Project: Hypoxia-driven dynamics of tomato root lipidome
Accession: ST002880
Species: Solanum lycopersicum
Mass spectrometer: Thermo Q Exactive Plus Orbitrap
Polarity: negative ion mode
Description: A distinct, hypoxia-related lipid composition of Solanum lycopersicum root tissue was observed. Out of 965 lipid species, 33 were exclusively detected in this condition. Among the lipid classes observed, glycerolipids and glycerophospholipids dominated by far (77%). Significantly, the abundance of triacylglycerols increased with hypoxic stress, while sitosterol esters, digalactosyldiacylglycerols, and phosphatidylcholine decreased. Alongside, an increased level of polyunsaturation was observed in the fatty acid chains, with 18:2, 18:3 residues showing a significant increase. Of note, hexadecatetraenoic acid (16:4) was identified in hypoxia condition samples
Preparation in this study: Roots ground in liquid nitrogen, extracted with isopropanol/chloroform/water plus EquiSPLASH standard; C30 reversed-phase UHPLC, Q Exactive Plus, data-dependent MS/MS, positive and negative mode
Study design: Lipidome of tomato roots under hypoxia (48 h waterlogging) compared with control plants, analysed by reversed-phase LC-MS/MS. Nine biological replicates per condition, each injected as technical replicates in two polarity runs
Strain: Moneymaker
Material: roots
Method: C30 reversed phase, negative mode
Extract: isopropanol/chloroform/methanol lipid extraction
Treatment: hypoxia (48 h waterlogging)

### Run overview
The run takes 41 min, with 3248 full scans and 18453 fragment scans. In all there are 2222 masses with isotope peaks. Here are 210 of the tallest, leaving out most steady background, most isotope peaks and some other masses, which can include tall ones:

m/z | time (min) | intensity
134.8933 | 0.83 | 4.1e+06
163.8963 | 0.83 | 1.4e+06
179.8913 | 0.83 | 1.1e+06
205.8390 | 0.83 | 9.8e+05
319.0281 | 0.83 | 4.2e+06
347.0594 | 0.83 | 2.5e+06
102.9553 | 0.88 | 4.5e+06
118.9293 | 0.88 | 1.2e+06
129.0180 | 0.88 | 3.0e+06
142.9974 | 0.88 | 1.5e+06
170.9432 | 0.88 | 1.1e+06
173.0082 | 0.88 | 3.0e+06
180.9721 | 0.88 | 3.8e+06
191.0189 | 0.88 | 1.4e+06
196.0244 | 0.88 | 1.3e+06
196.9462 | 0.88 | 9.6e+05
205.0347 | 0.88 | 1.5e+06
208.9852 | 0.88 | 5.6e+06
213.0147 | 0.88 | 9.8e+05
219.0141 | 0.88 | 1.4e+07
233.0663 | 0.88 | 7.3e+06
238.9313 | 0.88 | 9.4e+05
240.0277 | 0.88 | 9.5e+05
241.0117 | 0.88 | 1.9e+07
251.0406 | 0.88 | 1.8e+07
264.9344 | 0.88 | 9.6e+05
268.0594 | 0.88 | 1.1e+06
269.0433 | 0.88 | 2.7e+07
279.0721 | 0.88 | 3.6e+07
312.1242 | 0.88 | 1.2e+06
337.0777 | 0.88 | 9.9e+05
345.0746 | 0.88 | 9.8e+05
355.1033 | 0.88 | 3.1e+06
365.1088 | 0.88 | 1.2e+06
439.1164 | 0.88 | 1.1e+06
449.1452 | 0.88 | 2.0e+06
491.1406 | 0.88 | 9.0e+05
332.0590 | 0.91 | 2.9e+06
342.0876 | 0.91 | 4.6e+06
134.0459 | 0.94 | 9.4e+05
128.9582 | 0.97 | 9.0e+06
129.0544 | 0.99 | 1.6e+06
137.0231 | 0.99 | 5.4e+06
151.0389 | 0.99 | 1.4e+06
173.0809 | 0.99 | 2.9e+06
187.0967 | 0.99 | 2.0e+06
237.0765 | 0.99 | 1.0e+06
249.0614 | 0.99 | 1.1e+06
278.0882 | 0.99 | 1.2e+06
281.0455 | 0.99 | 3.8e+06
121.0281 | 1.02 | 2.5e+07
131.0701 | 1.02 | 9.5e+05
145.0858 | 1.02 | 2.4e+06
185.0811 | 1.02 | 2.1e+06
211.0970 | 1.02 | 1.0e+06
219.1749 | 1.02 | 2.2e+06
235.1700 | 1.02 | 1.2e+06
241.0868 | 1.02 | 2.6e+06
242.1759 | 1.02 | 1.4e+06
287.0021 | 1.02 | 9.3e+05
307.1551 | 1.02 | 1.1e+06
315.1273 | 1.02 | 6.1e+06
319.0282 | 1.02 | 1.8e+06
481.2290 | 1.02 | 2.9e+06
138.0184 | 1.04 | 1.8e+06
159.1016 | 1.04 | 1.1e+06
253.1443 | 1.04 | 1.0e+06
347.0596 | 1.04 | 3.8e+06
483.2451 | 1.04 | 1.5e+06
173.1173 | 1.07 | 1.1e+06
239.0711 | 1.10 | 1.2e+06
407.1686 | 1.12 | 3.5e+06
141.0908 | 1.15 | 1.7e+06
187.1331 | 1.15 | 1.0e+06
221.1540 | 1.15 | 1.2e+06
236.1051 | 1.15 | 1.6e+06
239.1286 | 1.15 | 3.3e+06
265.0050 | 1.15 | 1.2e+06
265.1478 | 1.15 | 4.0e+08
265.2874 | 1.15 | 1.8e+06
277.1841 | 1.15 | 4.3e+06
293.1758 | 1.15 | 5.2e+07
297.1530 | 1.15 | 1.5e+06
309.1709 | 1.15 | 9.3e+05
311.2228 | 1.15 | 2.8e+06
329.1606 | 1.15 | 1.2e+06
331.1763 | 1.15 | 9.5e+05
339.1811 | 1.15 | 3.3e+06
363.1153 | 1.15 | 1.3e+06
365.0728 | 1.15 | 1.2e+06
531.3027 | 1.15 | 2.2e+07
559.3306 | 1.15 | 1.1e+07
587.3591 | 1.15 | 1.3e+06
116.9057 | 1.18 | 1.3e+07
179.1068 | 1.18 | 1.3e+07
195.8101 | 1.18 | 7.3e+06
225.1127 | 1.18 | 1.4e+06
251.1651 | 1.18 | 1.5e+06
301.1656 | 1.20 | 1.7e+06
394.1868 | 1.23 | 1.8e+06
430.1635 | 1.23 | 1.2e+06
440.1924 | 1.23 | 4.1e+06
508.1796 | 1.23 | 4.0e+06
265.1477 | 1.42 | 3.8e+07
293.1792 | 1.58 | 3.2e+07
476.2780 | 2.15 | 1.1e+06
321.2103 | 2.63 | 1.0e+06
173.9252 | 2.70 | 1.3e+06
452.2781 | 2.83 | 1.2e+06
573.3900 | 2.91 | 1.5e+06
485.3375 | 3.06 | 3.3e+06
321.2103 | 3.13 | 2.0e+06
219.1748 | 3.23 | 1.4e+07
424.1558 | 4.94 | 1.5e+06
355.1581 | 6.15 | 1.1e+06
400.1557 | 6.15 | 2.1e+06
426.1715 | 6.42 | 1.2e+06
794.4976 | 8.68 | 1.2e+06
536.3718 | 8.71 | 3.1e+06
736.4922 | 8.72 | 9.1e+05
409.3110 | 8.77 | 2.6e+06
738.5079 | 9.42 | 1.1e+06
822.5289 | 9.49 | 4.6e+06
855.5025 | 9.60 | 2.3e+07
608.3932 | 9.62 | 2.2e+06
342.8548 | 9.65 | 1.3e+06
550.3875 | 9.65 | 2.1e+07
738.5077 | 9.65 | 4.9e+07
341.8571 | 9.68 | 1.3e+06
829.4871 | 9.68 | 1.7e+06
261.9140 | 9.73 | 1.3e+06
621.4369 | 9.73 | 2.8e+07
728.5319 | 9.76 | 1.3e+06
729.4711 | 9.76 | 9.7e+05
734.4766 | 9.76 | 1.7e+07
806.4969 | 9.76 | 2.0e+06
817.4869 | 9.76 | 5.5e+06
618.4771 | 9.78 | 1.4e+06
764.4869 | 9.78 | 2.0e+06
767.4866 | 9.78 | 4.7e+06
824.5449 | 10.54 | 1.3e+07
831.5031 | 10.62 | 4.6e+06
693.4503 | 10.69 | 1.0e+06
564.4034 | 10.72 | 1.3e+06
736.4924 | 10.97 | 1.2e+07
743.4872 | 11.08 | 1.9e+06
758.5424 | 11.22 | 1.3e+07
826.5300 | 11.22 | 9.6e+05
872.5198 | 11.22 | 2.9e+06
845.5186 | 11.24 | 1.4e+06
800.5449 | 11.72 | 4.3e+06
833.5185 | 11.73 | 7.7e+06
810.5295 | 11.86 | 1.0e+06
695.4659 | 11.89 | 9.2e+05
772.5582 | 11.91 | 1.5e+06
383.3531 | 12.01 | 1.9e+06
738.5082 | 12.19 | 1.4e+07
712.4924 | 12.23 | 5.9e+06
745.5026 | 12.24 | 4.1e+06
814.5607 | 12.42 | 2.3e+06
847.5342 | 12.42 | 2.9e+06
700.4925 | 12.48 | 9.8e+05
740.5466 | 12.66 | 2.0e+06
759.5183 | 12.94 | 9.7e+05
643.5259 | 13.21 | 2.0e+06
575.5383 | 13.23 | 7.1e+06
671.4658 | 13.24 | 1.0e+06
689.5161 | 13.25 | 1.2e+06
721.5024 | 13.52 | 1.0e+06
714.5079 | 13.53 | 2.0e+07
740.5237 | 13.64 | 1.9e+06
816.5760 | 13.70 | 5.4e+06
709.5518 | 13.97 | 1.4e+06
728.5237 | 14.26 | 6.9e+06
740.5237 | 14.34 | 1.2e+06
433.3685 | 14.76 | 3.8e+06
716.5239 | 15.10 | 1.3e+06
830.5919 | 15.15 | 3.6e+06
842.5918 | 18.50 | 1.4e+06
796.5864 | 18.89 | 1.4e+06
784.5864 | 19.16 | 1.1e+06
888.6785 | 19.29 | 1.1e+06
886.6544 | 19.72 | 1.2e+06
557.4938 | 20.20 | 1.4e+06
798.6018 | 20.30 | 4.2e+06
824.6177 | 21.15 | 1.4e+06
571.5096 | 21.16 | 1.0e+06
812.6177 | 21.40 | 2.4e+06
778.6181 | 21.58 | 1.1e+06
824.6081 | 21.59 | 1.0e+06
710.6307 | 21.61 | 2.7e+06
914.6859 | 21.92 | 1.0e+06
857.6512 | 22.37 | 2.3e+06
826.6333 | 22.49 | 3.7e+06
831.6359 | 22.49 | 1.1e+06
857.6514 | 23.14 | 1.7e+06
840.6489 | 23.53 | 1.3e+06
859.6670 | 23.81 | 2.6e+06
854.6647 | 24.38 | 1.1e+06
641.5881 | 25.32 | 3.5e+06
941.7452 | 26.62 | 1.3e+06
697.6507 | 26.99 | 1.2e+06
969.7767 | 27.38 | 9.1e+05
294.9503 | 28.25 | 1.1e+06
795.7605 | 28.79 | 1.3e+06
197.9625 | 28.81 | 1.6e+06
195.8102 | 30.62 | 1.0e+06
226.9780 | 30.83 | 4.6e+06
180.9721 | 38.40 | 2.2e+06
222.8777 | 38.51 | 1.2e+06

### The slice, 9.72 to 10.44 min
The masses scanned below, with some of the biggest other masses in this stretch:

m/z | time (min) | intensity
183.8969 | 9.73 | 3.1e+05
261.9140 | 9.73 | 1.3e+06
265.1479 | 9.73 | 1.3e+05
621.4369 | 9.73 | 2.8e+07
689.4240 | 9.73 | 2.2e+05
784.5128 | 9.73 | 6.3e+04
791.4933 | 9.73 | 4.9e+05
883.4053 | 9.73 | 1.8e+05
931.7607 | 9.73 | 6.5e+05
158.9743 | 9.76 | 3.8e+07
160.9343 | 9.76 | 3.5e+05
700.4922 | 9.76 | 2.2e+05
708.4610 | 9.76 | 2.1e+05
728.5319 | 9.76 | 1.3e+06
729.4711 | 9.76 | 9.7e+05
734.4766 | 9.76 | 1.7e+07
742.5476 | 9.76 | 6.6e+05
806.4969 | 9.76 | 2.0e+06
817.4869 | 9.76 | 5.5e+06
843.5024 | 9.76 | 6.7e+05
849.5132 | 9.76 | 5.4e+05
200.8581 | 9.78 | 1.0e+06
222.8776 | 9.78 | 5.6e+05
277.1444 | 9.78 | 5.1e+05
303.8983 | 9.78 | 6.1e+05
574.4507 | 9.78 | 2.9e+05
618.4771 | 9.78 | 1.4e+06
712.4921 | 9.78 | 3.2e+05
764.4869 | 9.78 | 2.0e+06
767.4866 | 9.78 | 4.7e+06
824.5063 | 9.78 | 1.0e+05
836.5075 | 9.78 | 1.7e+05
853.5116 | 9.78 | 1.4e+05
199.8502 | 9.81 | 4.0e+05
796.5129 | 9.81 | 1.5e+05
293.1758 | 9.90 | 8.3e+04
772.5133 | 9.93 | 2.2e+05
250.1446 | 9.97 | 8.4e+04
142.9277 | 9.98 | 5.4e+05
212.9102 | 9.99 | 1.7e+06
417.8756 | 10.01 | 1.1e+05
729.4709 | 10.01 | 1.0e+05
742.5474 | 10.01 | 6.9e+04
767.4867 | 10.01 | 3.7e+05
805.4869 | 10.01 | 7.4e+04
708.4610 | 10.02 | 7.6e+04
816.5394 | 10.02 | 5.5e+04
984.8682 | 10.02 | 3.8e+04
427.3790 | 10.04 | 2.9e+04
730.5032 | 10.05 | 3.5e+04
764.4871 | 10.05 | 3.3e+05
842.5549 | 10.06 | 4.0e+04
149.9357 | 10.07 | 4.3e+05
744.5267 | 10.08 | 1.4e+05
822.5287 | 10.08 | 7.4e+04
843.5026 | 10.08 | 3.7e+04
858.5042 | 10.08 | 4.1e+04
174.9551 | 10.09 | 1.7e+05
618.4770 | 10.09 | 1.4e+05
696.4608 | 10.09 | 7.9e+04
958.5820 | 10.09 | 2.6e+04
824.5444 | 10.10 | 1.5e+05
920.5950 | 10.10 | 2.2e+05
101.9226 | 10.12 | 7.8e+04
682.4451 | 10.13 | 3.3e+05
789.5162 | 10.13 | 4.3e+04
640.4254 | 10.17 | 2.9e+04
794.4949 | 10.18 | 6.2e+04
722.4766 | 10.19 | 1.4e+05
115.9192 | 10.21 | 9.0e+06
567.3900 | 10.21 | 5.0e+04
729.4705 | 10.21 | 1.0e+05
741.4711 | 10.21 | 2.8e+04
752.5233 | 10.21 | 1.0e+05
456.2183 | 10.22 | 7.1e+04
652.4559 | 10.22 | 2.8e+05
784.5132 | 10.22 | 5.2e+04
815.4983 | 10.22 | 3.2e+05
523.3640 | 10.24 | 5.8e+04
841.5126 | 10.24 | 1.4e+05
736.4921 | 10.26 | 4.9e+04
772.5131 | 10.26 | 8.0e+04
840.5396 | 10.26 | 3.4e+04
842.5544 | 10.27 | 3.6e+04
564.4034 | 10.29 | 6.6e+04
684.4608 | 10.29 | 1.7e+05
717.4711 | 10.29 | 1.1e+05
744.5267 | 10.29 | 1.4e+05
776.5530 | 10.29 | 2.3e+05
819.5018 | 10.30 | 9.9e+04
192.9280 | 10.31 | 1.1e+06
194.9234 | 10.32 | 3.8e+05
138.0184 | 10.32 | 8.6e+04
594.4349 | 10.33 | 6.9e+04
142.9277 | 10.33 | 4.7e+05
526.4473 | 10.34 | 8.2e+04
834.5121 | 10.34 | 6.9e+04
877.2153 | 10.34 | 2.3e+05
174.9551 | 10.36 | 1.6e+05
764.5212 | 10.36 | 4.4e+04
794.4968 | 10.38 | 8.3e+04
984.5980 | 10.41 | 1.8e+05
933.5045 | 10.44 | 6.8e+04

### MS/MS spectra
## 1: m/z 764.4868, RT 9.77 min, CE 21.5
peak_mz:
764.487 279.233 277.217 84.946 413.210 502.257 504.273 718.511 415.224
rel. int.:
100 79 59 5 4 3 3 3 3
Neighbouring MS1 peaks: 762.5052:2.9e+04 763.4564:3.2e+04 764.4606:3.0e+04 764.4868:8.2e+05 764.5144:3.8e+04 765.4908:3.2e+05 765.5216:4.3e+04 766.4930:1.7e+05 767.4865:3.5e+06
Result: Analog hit: *OCC(COP(=O)(O)OC)O* with * = 2 chains, 36:5 in total | [M-H]- | delta +57.0215 | +C2H3NO. Formula C42H72NO9P, [M-H]-. The formula is firmer than the structure.
Annotated peaks:
- 764.487 precursor
- 504.273 C24H43NO8P-
- 279.233 C18H31O2-
- 277.217 C18H29O2-

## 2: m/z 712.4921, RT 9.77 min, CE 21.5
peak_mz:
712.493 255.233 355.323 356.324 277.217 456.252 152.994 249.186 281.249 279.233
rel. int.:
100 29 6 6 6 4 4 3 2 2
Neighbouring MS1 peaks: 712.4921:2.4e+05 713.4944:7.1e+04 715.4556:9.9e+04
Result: Lipid PE 34:3 (C39H72NO8P, [M-H]-); chains and positions are not fixed. Estimated probability 0.91.
Annotated peaks:
- 712.493 precursor
- 456.252 C23H39NO6P-
- 281.249 C18H33O2-
- 279.233 C18H31O2-
- 277.217 C18H29O2-
- 255.233 C16H31O2-
- 249.186 C16H25O2-

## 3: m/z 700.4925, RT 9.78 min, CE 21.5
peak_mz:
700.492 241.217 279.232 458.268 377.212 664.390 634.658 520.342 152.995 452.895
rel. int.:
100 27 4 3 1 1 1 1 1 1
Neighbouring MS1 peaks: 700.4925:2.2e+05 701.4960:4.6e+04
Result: Ion C38H71NO8P-, likely [M-H]- of C38H72NO8P; structure open. Estimated probability 1.00.
Annotated peaks:
- 700.492 precursor
- 520.342 C26H51NO7P-
- 458.268 C23H41NO6P-
- 377.212 C25H29O3-
- 279.232 C18H31O2-
- 241.217 C15H29O2-
- 152.995 C3H6O5P-
Chance of each structure for C38H72NO8P [M-H]-:
- 0.29 CCCCCC=CCC=CCCCCCCCC(=O)NCCOP(=O)(O)OCC(O)COC(=O)CCCCCCCCCCCCCC
- 0.71 other

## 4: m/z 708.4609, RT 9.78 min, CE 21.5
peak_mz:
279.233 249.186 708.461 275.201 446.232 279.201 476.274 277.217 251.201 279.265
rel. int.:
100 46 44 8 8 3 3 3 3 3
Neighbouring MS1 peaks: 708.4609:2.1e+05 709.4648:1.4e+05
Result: [M-H]- of PE 16:3_18:2, C39H68NO8P (rule-based lipid annotation).
Annotated peaks:
- 708.461 precursor
- 279.233 C18H31O2-
- 275.201 C18H27O2-
- 249.186 C16H25O2-

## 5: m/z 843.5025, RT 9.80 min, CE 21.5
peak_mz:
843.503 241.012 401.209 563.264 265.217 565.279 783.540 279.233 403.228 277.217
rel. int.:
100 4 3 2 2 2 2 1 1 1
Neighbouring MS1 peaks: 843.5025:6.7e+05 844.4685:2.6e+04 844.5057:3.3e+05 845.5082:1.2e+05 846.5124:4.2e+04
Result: Lipid: PI 35:4 (C44H77O13P, [M-H]-). Only the total of carbons and double bonds is known.
Annotated peaks:
- 843.503 precursor
- 565.279 C26H46O11P-
- 403.228 C27H31O3-
- 401.209 C20H34O6P-
- 279.233 C18H31O2-
- 277.217 C18H29O2-
- 265.217 C17H29O2-
- 241.012 C6H10O8P-

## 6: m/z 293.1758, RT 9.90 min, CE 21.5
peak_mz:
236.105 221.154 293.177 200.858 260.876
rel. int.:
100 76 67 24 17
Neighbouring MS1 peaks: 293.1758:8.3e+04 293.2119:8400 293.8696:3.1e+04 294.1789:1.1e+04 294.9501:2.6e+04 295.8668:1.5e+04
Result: Composition C17H25O4-; not identified further. Estimated probability 0.99.
Annotated peaks:
- 293.177 precursor
- 236.105 C13H16O4-•
- 221.154 C14H21O2- loss of C3H4O2

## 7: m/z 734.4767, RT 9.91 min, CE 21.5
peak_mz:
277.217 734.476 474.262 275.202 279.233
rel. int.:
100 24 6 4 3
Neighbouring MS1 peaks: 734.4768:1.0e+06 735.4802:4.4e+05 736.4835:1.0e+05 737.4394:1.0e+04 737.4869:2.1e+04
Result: Elutes with scan 2, and the two masses fit one molecule, C39H72NO8P, as [M-H]- there and [M+Na-2H]- here. Going by this scan only: phosphatidylethanolamine; PE 18:3_18:3; C41H70NO8P; [M-H]-.
Annotated peaks:
- 734.476 precursor
- 474.262 C23H41NO7P-
- 277.217 C18H29O2-
- 275.202 C18H27O2-

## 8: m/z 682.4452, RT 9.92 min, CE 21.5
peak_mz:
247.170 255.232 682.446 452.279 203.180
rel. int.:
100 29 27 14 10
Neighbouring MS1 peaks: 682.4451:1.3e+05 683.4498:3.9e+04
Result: Ion C37H65NO8P-, likely [M-H]- of C37H66NO8P; structure open. Estimated probability 1.00. Class: Glycerophospholipids.
Annotated peaks:
- 682.446 precursor
- 255.232 C16H31O2-
- 247.170 C16H23O2-
- 203.180 C15H23-

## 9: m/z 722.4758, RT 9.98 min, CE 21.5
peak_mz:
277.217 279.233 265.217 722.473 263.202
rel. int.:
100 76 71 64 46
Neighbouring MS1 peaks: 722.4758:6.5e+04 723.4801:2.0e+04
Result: Ion C40H69NO8P-, likely [M-H]- of C40H70NO8P; structure open. Estimated probability 0.99.
Annotated peaks:
- 722.473 precursor
- 279.233 C18H31O2-
- 277.217 C18H29O2-
- 265.217 C17H29O2-
- 263.202 C17H27O2-

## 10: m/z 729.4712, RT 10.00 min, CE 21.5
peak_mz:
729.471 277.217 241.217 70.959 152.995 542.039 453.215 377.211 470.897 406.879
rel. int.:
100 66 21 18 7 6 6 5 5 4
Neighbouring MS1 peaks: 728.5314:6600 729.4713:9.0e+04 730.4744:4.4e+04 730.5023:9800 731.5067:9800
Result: PG 15:0_18:3, C39H71O10P, [M-H]-; phosphatidylglycerol (or its isomer BMP) by its class-specific fragments. Chain lengths come from the fragments; sn-positions and double-bond positions are open.
Annotated peaks:
- 729.471 precursor
- 377.211 C25H29O3-
- 277.217 C18H29O2-
- 241.217 C15H29O2-

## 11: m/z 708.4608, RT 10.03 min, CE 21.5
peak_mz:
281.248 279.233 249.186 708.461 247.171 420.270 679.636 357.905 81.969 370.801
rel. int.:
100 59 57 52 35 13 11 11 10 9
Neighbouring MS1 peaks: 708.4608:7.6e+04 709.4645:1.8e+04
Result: Tentatively the lipid PE 34:5 (C39H68NO8P, [M-H]-). Estimated probability 0.51.
Annotated peaks:
- 708.461 precursor
- 281.248 C18H33O2-
- 279.233 C18H31O2-
- 249.186 C16H25O2-
- 247.171 C16H23O2-

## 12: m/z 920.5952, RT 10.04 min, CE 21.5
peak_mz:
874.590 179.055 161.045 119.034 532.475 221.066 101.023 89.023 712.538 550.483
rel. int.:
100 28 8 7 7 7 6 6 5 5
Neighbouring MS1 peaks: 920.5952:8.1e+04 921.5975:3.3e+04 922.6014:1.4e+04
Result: Best ion formula, uncertain: C47H86NO16-. Estimated probability 0.69.
Annotated peaks:
- 874.590 C46H84NO14- loss of CH2O2
- 712.538 C40H74NO9-
- 550.483 C34H64NO4-
- 532.475 C34H62NO3-
- 221.066 C8H13O7-
- 179.055 C6H11O6-
- 161.045 C6H9O5-

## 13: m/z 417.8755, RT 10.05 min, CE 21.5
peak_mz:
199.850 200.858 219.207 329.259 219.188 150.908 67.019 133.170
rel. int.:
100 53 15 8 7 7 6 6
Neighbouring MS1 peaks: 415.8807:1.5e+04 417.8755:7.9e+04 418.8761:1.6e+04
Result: Reads as inorganic or metal-containing ion. This scan alone may not settle the call. Estimated probability 0.78.

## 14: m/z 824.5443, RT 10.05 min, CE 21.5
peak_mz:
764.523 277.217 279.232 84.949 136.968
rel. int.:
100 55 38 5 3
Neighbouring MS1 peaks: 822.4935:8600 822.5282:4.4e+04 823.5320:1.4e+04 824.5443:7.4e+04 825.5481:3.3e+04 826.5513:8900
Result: Level 3: PC 18:2_18:3 | C44H78NO8P | [M+HCOO]-.
Annotated peaks:
- 764.523 C43H75NO8P- loss of C2H4O2
- 279.232 C18H31O2-
- 277.217 C18H29O2-

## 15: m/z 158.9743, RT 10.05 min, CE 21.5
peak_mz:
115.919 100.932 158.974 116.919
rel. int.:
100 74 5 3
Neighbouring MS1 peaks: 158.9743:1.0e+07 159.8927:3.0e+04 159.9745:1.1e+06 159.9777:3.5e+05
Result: Reads as inorganic or metal-containing ion. Estimated probability 0.80.

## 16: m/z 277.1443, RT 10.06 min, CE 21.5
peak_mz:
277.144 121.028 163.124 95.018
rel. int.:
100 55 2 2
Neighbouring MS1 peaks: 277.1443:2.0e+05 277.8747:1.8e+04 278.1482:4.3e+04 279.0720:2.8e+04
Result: Best ion formula, uncertain: C16H21O4-.

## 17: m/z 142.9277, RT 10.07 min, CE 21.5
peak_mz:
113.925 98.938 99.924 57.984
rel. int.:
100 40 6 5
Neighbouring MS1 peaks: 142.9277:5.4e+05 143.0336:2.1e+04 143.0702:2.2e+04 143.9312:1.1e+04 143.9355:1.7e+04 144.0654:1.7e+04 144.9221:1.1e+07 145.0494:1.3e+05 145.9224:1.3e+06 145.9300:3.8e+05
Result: Reads as inorganic or metal-containing ion. Estimated probability 0.80.

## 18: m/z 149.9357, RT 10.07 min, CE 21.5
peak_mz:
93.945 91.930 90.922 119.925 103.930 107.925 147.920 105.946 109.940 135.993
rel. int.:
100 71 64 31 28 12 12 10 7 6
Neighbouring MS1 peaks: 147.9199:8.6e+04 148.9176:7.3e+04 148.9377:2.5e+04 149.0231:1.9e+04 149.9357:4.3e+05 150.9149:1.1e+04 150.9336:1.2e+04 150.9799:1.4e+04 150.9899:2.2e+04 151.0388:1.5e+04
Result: Reads as inorganic or metal-containing ion. Estimated probability 0.80.

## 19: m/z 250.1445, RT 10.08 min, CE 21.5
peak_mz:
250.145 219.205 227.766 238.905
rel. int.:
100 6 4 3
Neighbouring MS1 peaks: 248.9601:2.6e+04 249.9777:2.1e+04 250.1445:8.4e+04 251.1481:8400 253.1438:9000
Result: Reads as inorganic or metal-containing ion. This scan alone may not settle the call. Estimated probability 0.78.

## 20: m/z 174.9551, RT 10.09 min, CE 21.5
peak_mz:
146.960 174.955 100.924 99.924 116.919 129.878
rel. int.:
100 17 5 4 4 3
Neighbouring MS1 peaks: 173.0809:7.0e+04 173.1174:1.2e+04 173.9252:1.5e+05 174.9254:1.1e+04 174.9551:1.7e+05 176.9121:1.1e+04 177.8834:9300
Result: Reads as inorganic or metal-containing ion. Estimated probability 0.80.

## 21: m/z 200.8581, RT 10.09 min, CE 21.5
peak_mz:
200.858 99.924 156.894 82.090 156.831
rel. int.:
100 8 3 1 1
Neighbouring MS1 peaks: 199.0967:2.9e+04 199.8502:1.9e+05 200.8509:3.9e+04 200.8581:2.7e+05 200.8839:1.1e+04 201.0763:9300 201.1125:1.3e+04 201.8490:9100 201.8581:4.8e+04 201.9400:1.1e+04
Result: Reads as inorganic or metal-containing ion. Estimated probability 0.65.

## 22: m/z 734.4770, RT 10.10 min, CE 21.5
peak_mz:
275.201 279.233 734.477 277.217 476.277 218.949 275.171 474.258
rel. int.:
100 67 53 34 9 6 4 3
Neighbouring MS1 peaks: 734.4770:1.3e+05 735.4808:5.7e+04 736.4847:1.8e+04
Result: This mass peaks at the same time as that of scan 2, and the two masses fit one molecule, C39H72NO8P, as [M-H]- there and [M+Na-2H]- here. From this scan alone: [M-H]- of PE 36:6, C41H70NO8P (rule-based lipid annotation). Sum composition; the individual chains are not resolved.
Annotated peaks:
- 734.477 precursor
- 476.277 C23H43NO7P-
- 279.233 C18H31O2-
- 277.217 C18H29O2-
- 275.201 C18H27O2-

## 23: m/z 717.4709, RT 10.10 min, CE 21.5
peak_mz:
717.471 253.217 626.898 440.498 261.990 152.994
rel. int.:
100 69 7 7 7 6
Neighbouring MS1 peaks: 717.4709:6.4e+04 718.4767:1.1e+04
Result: The fragments point to phosphatidylglycerol (or its isomer BMP): PG 16:1_16:1, C38H71O10P, [M-H]-. Chain lengths come from the fragments; sn-positions and double-bond positions are open.
Annotated peaks:
- 717.471 precursor
- 253.217 C16H29O2-

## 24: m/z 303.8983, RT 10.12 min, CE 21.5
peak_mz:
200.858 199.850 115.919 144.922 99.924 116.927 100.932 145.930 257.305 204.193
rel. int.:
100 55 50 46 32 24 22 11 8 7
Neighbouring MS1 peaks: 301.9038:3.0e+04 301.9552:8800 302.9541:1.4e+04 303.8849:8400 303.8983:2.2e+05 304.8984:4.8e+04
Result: Reads as inorganic or metal-containing ion. Estimated probability 0.80.

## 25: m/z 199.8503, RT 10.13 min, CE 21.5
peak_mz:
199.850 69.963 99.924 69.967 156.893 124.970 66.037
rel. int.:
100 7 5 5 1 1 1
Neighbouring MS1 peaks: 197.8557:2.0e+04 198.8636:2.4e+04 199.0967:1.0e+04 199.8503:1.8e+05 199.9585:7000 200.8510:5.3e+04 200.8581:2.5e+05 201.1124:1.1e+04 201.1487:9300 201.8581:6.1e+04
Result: Reads as inorganic or metal-containing ion. Estimated probability 0.80.

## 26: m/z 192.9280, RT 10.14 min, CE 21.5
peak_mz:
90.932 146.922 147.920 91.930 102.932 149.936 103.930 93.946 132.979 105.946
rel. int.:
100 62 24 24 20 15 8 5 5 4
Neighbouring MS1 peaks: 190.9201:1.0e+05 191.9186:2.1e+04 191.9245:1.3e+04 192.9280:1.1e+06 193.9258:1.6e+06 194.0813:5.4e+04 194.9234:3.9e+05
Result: Reads as inorganic or metal-containing ion. Estimated probability 0.80.

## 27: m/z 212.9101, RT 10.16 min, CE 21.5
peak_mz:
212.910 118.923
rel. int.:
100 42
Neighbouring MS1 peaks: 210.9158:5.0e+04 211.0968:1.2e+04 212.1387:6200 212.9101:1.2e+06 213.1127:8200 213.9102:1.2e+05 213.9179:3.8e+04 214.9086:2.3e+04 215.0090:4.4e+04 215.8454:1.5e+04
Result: Reads as inorganic or metal-containing ion. Estimated probability 0.80.

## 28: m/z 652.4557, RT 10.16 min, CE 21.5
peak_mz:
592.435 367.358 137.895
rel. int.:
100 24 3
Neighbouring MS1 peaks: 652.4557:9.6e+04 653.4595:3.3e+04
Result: [M+HCOO]- of LPC 24:0, C32H66NO7P (rule-based lipid annotation). The spectrum gives chain length, not branching or attachment site.
Annotated peaks:
- 592.435 C31H63NO7P- loss of C2H4O2
- 367.358 C24H47O2-

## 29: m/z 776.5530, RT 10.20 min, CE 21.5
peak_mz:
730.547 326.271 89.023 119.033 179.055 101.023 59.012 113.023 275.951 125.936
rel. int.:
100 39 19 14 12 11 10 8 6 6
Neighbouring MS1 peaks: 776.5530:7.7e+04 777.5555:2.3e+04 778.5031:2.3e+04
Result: Composition C41H78NO12-; not identified further. Estimated probability 0.99.
Annotated peaks:
- 730.547 C40H76NO10- loss of CH2O2
- 179.055 C6H11O6-

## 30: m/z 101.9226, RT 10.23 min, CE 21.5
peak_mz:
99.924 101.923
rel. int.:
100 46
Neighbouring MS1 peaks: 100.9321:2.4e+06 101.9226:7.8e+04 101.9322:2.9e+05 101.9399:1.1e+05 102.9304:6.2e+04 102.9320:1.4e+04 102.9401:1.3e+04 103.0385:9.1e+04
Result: Reads as inorganic or metal-containing ion. This scan alone may not settle the call. Estimated probability 0.78. The spectrum may be mixed.

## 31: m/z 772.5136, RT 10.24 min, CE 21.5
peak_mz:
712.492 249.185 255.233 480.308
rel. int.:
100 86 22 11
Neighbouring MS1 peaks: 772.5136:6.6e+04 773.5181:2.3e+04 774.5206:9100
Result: Ion C41H75NO10P-, likely [M+HCOO]- of C40H74NO8P; structure open. Estimated probability 1.00. Class: Glycerophospholipids.
Annotated peaks:
- 712.492 C39H71NO8P- loss of C2H4O2
- 480.308 C23H47NO7P-
- 255.233 C16H31O2-
- 249.185 C16H25O2-

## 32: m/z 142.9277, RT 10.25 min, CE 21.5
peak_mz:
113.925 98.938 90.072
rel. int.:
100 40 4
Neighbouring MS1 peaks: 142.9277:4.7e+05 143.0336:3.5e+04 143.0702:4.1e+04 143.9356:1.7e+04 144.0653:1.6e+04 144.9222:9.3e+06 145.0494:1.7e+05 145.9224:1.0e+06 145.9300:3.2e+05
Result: Reads as inorganic or metal-containing ion. This scan alone may not settle the call. Estimated probability 0.78.

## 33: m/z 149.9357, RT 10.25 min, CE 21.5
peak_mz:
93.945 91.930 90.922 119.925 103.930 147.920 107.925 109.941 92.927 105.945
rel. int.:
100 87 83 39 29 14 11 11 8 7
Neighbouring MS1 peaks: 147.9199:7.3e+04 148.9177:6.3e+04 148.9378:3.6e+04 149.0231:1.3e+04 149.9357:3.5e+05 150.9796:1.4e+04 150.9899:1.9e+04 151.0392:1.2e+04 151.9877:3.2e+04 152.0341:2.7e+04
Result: Reads as inorganic or metal-containing ion. Estimated probability 0.80.

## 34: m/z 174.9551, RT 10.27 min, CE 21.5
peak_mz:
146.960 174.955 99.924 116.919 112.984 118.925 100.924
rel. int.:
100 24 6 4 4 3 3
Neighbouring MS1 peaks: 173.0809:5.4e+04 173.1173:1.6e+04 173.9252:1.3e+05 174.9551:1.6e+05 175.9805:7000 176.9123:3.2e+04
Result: Reads as inorganic or metal-containing ion. Estimated probability 0.80.

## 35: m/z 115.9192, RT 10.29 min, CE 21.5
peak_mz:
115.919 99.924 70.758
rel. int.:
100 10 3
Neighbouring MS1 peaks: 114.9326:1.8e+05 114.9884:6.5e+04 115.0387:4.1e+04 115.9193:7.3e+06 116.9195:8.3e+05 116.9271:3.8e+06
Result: Reads as inorganic or metal-containing ion. This scan alone may not settle the call. Estimated probability 0.78.

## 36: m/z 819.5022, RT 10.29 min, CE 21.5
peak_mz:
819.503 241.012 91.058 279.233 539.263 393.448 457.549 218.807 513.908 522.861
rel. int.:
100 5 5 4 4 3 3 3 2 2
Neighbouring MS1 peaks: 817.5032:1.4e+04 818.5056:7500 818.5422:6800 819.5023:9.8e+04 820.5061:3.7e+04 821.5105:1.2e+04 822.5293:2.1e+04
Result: Likely the lipid PI 33:2 (C42H77O13P, [M-H]-).

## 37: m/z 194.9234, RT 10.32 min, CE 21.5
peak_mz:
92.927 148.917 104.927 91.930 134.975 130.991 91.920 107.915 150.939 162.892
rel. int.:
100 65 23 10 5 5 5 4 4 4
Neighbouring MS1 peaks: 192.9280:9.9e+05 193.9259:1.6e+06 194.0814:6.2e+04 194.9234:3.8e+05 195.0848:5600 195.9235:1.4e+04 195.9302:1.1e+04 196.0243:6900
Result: Reads as inorganic or metal-containing ion. Estimated probability 0.80.

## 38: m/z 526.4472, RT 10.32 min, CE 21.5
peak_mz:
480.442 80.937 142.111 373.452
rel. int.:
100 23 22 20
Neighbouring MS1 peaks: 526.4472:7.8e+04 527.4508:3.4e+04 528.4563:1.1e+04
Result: Best ion formula, uncertain: C31H60NO5-. Estimated probability 0.90.
Annotated peaks:
- 480.442 C30H58NO3- loss of CH2O2

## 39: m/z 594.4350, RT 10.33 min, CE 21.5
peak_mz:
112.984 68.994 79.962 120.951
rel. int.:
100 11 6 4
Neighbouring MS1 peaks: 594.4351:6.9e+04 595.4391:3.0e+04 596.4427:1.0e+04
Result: Best ion formula, uncertain: C32H61NNaO7-. Another ion of the same compound would help confirm this.

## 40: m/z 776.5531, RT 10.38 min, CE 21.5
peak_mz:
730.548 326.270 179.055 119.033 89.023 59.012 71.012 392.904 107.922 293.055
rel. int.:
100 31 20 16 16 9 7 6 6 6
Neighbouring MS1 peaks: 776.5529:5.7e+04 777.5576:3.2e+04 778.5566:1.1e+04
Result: Composition C41H78NO12-; not identified further. Estimated probability 0.99.
Annotated peaks:
- 730.548 C40H76NO10- loss of CH2O2
- 326.270 C19H36NO3-
- 179.055 C6H11O6-

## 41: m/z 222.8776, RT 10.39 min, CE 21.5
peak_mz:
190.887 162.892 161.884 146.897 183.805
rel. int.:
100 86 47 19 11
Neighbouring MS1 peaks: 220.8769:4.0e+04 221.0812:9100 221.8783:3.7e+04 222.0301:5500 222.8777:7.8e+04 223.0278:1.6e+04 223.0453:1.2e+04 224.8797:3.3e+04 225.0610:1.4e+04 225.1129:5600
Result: Reads as inorganic or metal-containing ion. Estimated probability 0.80.

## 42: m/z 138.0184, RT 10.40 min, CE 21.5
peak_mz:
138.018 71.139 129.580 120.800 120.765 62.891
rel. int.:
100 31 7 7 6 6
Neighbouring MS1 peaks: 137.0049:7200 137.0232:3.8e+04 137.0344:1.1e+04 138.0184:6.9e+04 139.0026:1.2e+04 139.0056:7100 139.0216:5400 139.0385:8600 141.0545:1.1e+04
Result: Reads as inorganic or metal-containing ion. This scan alone may not settle the call. Estimated probability 0.78.

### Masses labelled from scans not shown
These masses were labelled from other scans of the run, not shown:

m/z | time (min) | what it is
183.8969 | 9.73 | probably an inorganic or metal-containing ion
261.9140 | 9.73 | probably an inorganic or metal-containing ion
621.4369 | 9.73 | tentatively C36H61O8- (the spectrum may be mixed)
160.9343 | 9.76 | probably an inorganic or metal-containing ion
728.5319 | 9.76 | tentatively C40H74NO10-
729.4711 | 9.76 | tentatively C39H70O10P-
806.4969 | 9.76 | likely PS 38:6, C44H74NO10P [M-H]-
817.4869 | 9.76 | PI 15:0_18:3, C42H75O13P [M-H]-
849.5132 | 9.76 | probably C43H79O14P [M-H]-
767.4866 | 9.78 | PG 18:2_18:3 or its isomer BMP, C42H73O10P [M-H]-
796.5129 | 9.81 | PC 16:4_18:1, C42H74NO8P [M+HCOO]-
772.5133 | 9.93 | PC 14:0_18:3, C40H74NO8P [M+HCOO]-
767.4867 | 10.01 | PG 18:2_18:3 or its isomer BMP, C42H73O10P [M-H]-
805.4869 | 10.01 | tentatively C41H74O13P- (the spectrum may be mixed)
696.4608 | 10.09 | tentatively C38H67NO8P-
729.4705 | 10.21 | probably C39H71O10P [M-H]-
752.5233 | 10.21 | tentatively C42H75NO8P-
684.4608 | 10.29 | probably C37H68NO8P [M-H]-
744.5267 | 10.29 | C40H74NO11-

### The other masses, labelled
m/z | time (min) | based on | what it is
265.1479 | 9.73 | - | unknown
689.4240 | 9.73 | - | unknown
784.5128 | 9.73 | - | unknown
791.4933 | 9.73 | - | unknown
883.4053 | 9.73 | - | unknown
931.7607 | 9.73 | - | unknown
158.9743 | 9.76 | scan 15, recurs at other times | probably an inorganic or metal-containing ion (perhaps background, or a peak's tail)
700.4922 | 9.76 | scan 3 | probably C38H72NO8P [M-H]-
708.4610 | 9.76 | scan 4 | PE 16:3_18:2, C39H68NO8P [M-H]-
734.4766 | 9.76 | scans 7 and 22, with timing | PE 18:3_18:3, C41H70NO8P [M-H]-, though it may just be [M+Na-2H]- of the molecule that gives 712.4921 (PE 34:3)
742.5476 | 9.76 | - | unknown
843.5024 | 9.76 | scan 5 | PI 35:4, C44H77O13P [M-H]-
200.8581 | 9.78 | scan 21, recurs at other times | probably an inorganic or metal-containing ion (perhaps background, or a peak's tail)
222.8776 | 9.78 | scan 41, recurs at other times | probably an inorganic or metal-containing ion (perhaps background, or a peak's tail)
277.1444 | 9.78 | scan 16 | tentatively C16H21O4-
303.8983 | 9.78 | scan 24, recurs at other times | probably an inorganic or metal-containing ion (perhaps background, or a peak's tail)
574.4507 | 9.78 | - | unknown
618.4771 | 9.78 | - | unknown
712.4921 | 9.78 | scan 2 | PE 34:3, C39H72NO8P [M-H]-
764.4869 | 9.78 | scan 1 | probably C42H72NO9P [M-H]-
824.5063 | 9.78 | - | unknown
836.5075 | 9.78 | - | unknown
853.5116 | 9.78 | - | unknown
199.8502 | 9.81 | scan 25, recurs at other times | probably an inorganic or metal-containing ion (perhaps background, or a peak's tail)
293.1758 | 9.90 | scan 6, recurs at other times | C17H25O4- (perhaps background, or a peak's tail)
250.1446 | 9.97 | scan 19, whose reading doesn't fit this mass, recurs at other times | unknown (perhaps background, or a peak's tail)
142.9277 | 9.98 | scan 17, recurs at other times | probably an inorganic or metal-containing ion (perhaps background, or a peak's tail)
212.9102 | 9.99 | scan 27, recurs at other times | probably an inorganic or metal-containing ion (perhaps background, or a peak's tail)
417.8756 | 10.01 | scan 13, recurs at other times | probably an inorganic or metal-containing ion (perhaps background, or a peak's tail)
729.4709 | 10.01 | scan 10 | PG 15:0_18:3 or its isomer BMP, C39H71O10P [M-H]-
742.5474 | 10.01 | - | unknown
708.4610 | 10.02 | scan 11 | tentatively PE 34:5, C39H68NO8P [M-H]-
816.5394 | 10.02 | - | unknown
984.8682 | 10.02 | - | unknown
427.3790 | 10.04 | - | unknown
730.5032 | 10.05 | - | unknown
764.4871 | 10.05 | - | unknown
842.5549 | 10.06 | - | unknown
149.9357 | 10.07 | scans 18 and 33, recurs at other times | probably an inorganic or metal-containing ion (perhaps background, or a peak's tail)
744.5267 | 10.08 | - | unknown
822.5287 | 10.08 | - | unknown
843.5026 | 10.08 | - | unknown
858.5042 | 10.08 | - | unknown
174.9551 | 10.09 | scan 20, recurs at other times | probably an inorganic or metal-containing ion (perhaps background, or a peak's tail)
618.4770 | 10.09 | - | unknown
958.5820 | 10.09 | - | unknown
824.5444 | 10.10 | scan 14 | PC 18:2_18:3, C44H78NO8P [M+HCOO]-
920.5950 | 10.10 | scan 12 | tentatively C47H86NO16-
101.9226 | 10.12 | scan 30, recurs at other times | probably an inorganic or metal-containing ion (perhaps background, or a peak's tail)
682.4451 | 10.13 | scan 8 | probably C37H66NO8P [M-H]-
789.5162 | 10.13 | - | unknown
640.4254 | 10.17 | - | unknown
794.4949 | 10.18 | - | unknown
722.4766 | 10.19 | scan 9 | probably C40H70NO8P [M-H]-
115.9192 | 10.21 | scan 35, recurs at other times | probably an inorganic or metal-containing ion (perhaps background, or a peak's tail)
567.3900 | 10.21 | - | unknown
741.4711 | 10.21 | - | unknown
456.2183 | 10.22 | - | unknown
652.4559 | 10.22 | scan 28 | LPC 24:0, C32H66NO7P [M+HCOO]-
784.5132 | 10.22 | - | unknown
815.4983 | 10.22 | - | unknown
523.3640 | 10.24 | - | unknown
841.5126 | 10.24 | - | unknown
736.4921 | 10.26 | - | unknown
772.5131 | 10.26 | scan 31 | probably C40H74NO8P [M+HCOO]-
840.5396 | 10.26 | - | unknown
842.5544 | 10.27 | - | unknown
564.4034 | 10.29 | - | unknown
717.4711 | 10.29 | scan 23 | PG 16:1_16:1 or its isomer BMP, C38H71O10P [M-H]-
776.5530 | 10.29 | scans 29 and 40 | C41H78NO12-
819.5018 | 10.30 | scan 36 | likely PI 33:2, C42H77O13P [M-H]-
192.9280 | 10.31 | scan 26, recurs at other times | probably an inorganic or metal-containing ion (perhaps background, or a peak's tail)
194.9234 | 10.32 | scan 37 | probably an inorganic or metal-containing ion
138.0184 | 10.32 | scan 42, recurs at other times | probably an inorganic or metal-containing ion (perhaps background, or a peak's tail)
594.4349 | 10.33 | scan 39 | tentatively C32H61NNaO7-
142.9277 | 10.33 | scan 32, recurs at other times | probably an inorganic or metal-containing ion (perhaps background, or a peak's tail)
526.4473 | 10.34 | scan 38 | tentatively C31H60NO5-
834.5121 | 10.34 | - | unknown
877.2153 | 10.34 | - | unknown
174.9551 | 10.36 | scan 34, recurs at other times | probably an inorganic or metal-containing ion (perhaps background, or a peak's tail)
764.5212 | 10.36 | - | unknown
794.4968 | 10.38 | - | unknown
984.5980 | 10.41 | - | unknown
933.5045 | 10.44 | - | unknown